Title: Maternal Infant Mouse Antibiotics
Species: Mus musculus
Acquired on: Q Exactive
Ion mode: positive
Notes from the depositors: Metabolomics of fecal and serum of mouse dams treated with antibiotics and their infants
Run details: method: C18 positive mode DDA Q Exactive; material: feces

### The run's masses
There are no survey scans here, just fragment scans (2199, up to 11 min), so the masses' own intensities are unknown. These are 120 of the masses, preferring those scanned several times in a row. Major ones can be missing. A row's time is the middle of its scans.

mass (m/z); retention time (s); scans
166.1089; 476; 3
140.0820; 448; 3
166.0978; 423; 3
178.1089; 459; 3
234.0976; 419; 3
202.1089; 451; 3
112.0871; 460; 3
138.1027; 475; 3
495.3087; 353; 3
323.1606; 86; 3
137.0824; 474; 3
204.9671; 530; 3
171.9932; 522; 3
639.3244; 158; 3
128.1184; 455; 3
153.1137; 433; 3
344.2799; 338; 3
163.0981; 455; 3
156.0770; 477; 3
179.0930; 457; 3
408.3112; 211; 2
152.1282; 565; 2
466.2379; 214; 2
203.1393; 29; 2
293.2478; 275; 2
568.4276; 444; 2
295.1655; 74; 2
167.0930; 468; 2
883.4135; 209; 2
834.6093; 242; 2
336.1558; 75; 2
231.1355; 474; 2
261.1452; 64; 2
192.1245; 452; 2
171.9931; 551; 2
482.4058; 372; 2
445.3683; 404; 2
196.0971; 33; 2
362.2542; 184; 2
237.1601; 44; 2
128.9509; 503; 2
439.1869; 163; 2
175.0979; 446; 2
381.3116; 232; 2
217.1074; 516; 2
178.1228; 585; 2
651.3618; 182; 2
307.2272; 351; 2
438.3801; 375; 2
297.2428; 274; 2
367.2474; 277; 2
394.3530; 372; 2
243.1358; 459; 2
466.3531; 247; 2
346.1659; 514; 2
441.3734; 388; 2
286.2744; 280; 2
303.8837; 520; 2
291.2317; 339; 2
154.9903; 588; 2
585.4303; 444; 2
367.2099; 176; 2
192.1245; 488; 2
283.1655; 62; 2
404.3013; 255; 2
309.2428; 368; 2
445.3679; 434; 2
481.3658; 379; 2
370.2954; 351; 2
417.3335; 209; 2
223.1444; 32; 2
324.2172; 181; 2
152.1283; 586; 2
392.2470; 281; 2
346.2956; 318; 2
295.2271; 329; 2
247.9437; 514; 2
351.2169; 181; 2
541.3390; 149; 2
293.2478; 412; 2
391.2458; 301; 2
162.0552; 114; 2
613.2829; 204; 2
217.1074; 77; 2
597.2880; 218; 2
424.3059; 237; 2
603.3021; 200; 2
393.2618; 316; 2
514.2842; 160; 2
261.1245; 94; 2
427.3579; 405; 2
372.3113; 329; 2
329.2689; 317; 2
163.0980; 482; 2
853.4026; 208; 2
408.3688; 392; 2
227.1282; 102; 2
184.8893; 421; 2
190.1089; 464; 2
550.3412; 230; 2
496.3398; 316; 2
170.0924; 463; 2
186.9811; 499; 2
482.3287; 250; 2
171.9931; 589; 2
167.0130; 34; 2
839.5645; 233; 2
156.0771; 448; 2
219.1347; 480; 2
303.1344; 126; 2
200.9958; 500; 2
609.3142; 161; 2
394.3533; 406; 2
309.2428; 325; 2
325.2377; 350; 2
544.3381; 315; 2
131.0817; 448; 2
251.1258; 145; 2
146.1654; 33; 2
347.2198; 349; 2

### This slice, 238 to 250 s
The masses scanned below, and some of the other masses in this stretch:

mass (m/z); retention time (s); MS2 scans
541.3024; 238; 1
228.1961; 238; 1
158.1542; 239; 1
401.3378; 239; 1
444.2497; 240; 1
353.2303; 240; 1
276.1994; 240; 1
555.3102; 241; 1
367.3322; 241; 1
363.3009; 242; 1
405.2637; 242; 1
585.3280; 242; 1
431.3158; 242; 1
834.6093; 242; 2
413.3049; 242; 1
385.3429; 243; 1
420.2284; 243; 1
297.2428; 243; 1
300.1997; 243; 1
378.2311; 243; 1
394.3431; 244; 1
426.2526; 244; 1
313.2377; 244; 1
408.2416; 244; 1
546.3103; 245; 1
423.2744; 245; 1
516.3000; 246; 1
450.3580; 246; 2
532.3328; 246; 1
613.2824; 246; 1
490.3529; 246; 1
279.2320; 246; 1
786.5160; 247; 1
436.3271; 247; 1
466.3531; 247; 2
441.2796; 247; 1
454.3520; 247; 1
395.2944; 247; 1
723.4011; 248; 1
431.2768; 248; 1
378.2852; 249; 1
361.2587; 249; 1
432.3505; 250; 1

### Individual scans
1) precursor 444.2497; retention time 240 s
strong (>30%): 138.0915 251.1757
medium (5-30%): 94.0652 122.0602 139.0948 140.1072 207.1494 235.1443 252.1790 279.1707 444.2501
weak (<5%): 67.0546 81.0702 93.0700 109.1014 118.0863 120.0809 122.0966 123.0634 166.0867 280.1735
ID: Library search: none. Tentative formulas, best first: C24H34N3O5+ 0.71. Top candidate: [M+H]+ of C24H33N3O5. Assuming C24H34N3O5+: fragments: 279.1707 C15H23N2O3+, 251.1757 C14H23N2O2+, 235.1443 C13H19N2O2+, 207.1494 C12H19N2O+, 140.1072 C8H14NO+, 138.0915 C8H12NO+, 122.0602 C7H8NO+, 94.0652 C6H8N+.

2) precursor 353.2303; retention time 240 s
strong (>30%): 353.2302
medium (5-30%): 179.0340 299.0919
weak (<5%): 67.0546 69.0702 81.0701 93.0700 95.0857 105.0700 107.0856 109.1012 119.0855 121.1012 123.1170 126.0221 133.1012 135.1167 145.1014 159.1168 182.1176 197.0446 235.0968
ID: Best ion formula, uncertain: C18H34NaO5+. This scan alone may not settle the call.

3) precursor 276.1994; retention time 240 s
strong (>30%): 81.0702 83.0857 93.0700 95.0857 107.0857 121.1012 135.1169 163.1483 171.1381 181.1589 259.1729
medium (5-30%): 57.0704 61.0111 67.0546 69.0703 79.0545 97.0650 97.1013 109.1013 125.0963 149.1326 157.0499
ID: Best ion formula, uncertain: C14H30NO2S+. This scan alone may not settle the call. Estimated probability 0.72.
Annotated peaks: 57.0704: C4H9+; 61.0111: C2H5S+; 67.0546: C5H7+; 69.0703: C5H9+; 79.0545: C6H7+; 81.0702: C6H9+; 83.0857: C6H11+; 93.0700: C7H9+; 95.0857: C7H11+; 97.0650: C6H9O+; 97.1013: C7H13+; 107.0857: C8H11+; 109.1013: C8H13+; 125.0963: C8H13O+; 135.1169: C10H15+; 149.1326: C11H17+; 163.1483: C12H19+; 171.1381: C10H19O2+; 181.1589: C12H21O+; 259.1729: C14H27O2S+

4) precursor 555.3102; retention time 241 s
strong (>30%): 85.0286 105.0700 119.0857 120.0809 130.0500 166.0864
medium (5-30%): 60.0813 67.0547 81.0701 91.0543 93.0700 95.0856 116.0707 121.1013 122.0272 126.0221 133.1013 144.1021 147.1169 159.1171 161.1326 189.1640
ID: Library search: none. Tentative formulas, best first: C28H47N2O7S+ 0.68. Assuming C28H47N2O7S+: fragments: 189.1640 C14H21+, 166.0864 C9H12NO2+, 161.1326 C12H17+, 159.1171 C12H15+, 147.1169 C11H15+, 144.1021 C7H14NO2+, 133.1013 C10H13+, 130.0500 C5H8NO3+, 126.0221 C2H8NO3S+, 122.0272 C3H8NO2S+, 120.0809 C8H10N+, 119.0857 C9H11+, 116.0707 C5H10NO2+, 105.0700 C8H9+, 95.0856 C7H11+, 93.0700 C7H9+, 91.0543 C7H7+, 85.0286 C4H5O2+, 81.0701 C6H9+, 67.0547 C5H7+, 60.0813 C3H10N+.

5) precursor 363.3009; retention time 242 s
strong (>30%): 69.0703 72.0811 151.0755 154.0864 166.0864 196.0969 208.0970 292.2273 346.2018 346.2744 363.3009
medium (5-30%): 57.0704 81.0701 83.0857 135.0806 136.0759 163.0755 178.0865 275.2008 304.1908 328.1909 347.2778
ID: Best ion formula, uncertain: C22H39N2O2+. Estimated probability 0.74.
Annotated peaks: 57.0704: C4H9+; 69.0703: C5H9+; 72.0811: C4H10N+; 81.0701: C6H9+; 83.0857: C6H11+; 135.0806: C9H11O+; 136.0759: C8H10NO+; 151.0755: C9H11O2+; 154.0864: C8H12NO2+; 163.0755: C10H11O2+; 166.0864: C9H12NO2+; 178.0865: C10H12NO2+; 275.2008: C18H27O2+; 292.2273: C18H30NO2+; 346.2744: C22H36NO2+; 363.3009: C22H39N2O2+ precursor

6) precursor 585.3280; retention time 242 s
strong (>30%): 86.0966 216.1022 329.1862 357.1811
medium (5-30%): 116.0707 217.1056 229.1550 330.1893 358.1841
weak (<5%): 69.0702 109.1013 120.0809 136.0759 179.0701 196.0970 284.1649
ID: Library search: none. Formula: undetermined. Small ions: 116.0707 C5H10NO2+, 86.0966 C5H12N+. Commonly read as 86.0966 (leucine or isoleucine immonium), though other structures fit.

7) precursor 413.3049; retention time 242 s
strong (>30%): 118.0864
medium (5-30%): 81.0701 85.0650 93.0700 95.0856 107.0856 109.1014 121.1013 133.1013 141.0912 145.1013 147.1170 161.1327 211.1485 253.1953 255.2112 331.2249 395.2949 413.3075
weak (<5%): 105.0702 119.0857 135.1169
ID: Ion formula C27H41O3+; adduct and structure open. May be an in-source fragment. Some main peaks are unassigned, so the spectrum may be mixed.

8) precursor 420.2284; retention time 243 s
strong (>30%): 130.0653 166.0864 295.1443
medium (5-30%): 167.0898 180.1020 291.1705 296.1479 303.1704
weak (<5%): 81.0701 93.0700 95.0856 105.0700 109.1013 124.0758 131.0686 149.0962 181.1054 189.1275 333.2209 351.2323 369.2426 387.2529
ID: C25H30N3O3+; most likely C25H29N3O3 as [M+H]+. No structure assigned. Estimated probability 0.80.
Annotated peaks: 130.0653: C9H8N+; 149.0962: C10H13O+; 166.0864: C9H12NO2+; 180.1020: C10H14NO2+; 291.1705: C16H23N2O3+; 295.1443: C18H19N2O2+; 303.1704: C17H23N2O3+

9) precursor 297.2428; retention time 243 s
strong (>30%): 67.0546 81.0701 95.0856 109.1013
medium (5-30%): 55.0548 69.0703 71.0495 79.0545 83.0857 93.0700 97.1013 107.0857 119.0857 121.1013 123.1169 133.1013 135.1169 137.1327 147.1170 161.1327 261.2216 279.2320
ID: Tentatively the lipid FA 18:1;O2 (C18H34O4, [M+H-H2O]+). Estimated probability 0.55.
Annotated peaks: 55.0548: C4H7+; 67.0546: C5H7+; 69.0703: C5H9+; 71.0495: C4H7O+; 79.0545: C6H7+; 81.0701: C6H9+; 83.0857: C6H11+; 93.0700: C7H9+; 95.0856: C7H11+; 97.1013: C7H13+; 107.0857: C8H11+; 109.1013: C8H13+; 119.0857: C9H11+; 123.1169: C9H15+; 133.1013: C10H13+; 135.1169: C10H15+; 137.1327: C10H17+; 147.1170: C11H15+; 161.1327: C12H17+; 261.2216: C18H29O+; 279.2320: C18H31O2+

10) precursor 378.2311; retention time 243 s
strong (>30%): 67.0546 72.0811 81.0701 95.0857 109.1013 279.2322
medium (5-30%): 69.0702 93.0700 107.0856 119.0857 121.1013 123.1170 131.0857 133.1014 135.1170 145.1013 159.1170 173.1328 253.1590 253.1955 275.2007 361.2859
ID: Best ion formula, uncertain: C18H36NO5S+. This scan alone may not settle the call. Estimated probability 0.79.
Annotated peaks: 67.0546: C5H7+; 69.0702: C5H9+; 81.0701: C6H9+; 93.0700: C7H9+; 95.0857: C7H11+; 107.0856: C8H11+; 109.1013: C8H13+; 119.0857: C9H11+; 123.1170: C9H15+; 131.0857: C10H11+; 133.1014: C10H13+; 135.1170: C10H15+; 145.1013: C11H13+; 159.1170: C12H15+; 173.1328: C13H17+; 275.2007: C18H27O2+; 279.2322: C18H31O2+

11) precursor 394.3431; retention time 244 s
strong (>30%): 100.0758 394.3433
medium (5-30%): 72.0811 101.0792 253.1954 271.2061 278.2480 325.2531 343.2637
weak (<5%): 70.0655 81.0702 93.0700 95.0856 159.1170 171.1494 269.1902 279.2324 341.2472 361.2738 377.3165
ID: Best ion formula, uncertain: C23H44N3O2+. Estimated probability 0.64.
Structure candidates for C23H43N3O2 [M+H]+, most likely first: CCCCCC=CCC=CCCCC(=O)NCCCCNCCCNC(C)=O (in silico): 0.12; none of these: 0.88
Annotated peaks: 72.0811: C4H10N+; 81.0702: C6H9+; 100.0758: C5H10NO+; 278.2480: C18H32NO+; 394.3433: C23H44N3O2+ precursor

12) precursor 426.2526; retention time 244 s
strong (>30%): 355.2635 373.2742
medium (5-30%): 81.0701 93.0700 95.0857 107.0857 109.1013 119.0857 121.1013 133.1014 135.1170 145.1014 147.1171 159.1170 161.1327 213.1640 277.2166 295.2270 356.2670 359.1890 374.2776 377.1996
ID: C19H40NO7S+; most likely C19H36O7S as [M+NH4]+. No structure assigned. This scan alone may not settle the call. Estimated probability 0.73.
Annotated peaks: 81.0701: C6H9+; 93.0700: C7H9+; 95.0857: C7H11+; 107.0857: C8H11+; 109.1013: C8H13+; 119.0857: C9H11+; 133.1014: C10H13+; 135.1170: C10H15+; 145.1014: C11H13+; 147.1171: C11H15+; 159.1170: C12H15+; 161.1327: C12H17+; 213.1640: C16H21+; 277.2166: C18H29O2+; 295.2270: C18H31O3+; 359.1890: C18H31O5S+; 377.1996: C18H33O6S+

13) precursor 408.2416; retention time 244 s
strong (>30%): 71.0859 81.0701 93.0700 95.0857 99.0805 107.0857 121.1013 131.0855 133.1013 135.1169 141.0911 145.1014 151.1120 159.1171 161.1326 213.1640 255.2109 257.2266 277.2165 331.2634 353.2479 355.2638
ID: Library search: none. Tentative formulas, best first: C22H35ClN3O2+ 0.30. Small ions: 161.1326 C12H17+, 159.1171 C12H15+, 151.1120 C10H15O+, 145.1014 C11H13+, 141.0911 C8H13O2+, 135.1169 C10H15+, 133.1013 C10H13+, 131.0855 C10H11+, 107.0857 C8H11+, 99.0805 C6H11O+, 95.0857 C7H11+, 93.0700 C7H9+, 81.0701 C6H9+, 71.0859 C5H11+.

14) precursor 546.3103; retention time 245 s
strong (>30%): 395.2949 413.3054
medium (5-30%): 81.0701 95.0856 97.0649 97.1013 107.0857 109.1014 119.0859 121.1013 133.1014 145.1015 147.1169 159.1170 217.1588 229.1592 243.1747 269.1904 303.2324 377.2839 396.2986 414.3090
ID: Best ion formula, uncertain: C27H48NO8S+.

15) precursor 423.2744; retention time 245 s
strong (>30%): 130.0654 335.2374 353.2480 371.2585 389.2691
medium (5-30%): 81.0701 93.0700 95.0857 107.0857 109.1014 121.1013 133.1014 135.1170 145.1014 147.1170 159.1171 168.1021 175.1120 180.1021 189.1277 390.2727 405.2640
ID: Ion formula C24H39O6+; adduct and structure open. This scan alone may not settle the call.

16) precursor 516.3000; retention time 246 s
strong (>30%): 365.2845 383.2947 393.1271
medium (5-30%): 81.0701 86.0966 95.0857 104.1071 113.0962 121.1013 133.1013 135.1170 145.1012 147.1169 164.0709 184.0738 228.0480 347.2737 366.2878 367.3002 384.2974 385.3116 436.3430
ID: Best ion formula, uncertain: C26H46NO7S+. This scan alone may not settle the call.

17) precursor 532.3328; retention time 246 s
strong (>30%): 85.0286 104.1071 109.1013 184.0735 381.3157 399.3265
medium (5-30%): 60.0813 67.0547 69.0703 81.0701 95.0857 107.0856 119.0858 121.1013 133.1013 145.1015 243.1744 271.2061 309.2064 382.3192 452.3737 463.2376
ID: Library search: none. Formula: undetermined. Small ions: 145.1015 C11H13+, 133.1013 C10H13+, 119.0858 C9H11+, 109.1013 C8H13+, 107.0856 C8H11+, 104.1071 C5H14NO+, 95.0857 C7H11+, 85.0286 C4H5O2+, 81.0701 C6H9+, 69.0703 C5H9+, 67.0547 C5H7+, 60.0813 C3H10N+. Commonly read as 104.1071 (choline), 85.0286 (the acylcarnitine marker), though other structures fit.

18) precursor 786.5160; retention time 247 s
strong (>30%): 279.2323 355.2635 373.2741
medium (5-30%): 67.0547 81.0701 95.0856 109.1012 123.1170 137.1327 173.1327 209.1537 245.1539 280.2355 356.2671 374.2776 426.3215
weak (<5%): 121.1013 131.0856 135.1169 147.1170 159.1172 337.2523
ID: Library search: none. Formula: undetermined. Small ions: 173.1327 C13H17+, 137.1327 C10H17+, 123.1170 C9H15+, 109.1012 C8H13+, 95.0856 C7H11+, 81.0701 C6H9+, 67.0547 C5H7+.

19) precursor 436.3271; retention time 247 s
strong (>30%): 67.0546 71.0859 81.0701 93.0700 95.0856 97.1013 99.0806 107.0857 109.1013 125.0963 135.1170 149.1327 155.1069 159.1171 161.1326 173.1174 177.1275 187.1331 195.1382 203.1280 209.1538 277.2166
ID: C22H46NO7+; most likely C22H42O7 as [M+NH4]+. No structure assigned. Estimated probability 0.85.
Annotated peaks: 67.0546: C5H7+; 71.0859: C5H11+; 81.0701: C6H9+; 93.0700: C7H9+; 95.0856: C7H11+; 97.1013: C7H13+; 99.0806: C6H11O+; 107.0857: C8H11+; 109.1013: C8H13+; 125.0963: C8H13O+; 135.1170: C10H15+; 149.1327: C11H17+; 155.1069: C9H15O2+; 159.1171: C12H15+; 161.1326: C12H17+; 173.1174: C9H17O3+; 177.1275: C12H17O+; 187.1331: C10H19O3+; 195.1382: C12H19O2+; 203.1280: C10H19O4+; 209.1538: C13H21O2+

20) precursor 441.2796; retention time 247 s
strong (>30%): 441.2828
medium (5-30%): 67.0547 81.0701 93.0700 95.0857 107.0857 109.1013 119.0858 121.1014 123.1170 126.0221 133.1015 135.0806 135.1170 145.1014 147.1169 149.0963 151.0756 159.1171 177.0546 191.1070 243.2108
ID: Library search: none. Tentative formulas, best first: C23H41N2O4S+ 0.16. Small ions: 159.1171 C12H15+, 151.0756 C9H11O2+, 149.0963 C10H13O+, 147.1169 C11H15+, 145.1014 C11H13+, 135.1170 C10H15+, 135.0806 C9H11O+, 133.1015 C10H13+, 123.1170 C9H15+, 119.0858 C9H11+, 109.1013 C8H13+, 107.0857 C8H11+, 95.0857 C7H11+, 93.0700 C7H9+, 81.0701 C6H9+, 67.0547 C5H7+.

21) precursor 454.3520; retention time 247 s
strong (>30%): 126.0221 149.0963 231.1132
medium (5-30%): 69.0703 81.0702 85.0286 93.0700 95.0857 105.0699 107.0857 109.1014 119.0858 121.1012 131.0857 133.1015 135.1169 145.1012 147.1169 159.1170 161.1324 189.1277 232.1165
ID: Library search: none. Formula: undetermined. Small ions: 161.1324 C12H17+, 159.1170 C12H15+, 149.0963 C10H13O+, 147.1169 C11H15+, 145.1012 C11H13+, 135.1169 C10H15+, 133.1015 C10H13+, 131.0857 C10H11+, 119.0858 C9H11+, 109.1014 C8H13+, 107.0857 C8H11+, 105.0699 C8H9+, 95.0857 C7H11+, 93.0700 C7H9+, 85.0286 C4H5O2+, 81.0702 C6H9+, 69.0703 C5H9+.

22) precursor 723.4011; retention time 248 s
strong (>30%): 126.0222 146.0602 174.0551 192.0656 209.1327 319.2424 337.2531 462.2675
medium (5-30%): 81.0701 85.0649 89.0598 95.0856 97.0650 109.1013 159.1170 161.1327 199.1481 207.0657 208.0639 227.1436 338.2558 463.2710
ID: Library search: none. Formula: undetermined. Small ions: 161.1327 C12H17+, 159.1170 C12H15+, 109.1013 C8H13+, 97.0650 C6H9O+, 95.0856 C7H11+, 89.0598 C4H9O2+, 85.0649 C5H9O+, 81.0701 C6H9+.

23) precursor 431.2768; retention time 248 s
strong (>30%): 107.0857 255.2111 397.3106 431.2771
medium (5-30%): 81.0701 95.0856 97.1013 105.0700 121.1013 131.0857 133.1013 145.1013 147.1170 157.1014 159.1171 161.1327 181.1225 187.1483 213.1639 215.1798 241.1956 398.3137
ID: Best ion formula, uncertain: C24H40NaO5+. Estimated probability 0.88.
Annotated peaks: 81.0701: C6H9+; 95.0856: C7H11+; 97.1013: C7H13+; 105.0700: C8H9+; 107.0857: C8H11+; 131.0857: C10H11+; 133.1013: C10H13+; 145.1013: C11H13+; 147.1170: C11H15+; 157.1014: C12H13+; 159.1171: C12H15+; 161.1327: C12H17+; 181.1225: C11H17O2+; 187.1483: C14H19+; 213.1639: C16H21+; 215.1798: C16H23+; 241.1956: C18H25+; 255.2111: C19H27+; 431.2771: C24H40NaO5+ precursor

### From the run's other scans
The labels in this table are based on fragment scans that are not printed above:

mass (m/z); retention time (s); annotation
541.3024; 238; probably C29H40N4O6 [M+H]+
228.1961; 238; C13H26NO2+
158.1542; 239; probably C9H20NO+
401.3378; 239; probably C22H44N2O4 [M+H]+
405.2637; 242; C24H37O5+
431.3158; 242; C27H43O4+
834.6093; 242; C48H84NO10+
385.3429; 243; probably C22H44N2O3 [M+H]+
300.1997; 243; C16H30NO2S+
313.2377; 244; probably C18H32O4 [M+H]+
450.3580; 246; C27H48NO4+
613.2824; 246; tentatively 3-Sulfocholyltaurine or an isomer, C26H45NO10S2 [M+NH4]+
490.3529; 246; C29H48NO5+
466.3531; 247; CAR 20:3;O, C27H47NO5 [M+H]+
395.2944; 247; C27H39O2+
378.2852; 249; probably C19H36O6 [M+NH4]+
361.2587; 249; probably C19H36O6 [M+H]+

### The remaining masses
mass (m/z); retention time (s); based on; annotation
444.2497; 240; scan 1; unlabelled
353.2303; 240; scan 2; tentatively C18H34NaO5+
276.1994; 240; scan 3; tentatively C14H30NO2S+
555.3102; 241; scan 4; unlabelled
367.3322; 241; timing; probably [M+H-H2O]+ of the molecule that gives 385.3429 (C22H44N2O3)
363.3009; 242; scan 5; tentatively C22H39N2O2+
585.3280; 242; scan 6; unlabelled
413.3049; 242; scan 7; probably C27H41O3+ (the spectrum may be mixed)
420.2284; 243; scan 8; probably C25H29N3O3 [M+H]+
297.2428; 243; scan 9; tentatively FA 18:1;O2, C18H34O4 [M+H-H2O]+
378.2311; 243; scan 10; tentatively C18H36NO5S+
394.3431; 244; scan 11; tentatively C23H44N3O2+
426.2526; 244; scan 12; probably C19H36O7S [M+NH4]+
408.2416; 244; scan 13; unlabelled
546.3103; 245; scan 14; tentatively C27H48NO8S+
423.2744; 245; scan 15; probably C24H39O6+
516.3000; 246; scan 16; tentatively C26H46NO7S+
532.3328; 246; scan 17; unlabelled
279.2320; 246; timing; probably [M+H-2H2O]+ of the molecule that gives 297.2428 (tentatively FA 18:1;O2)
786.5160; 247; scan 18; unlabelled
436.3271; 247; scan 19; probably C22H42O7 [M+NH4]+
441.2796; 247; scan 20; unlabelled
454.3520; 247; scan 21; unlabelled
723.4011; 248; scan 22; unlabelled
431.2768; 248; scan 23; tentatively C24H40NaO5+
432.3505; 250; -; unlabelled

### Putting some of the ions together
- At 243 s, 2 masses probably come from one molecule, C22H44N2O3: 385.3429 [M+H]+ and 367.3322 [M+H-H2O]+.
- At 243 s, 2 masses probably come from one molecule, tentatively FA 18:1;O2 (C18H34O4): 297.2428 [M+H-H2O]+ and 279.2320 [M+H-2H2O]+.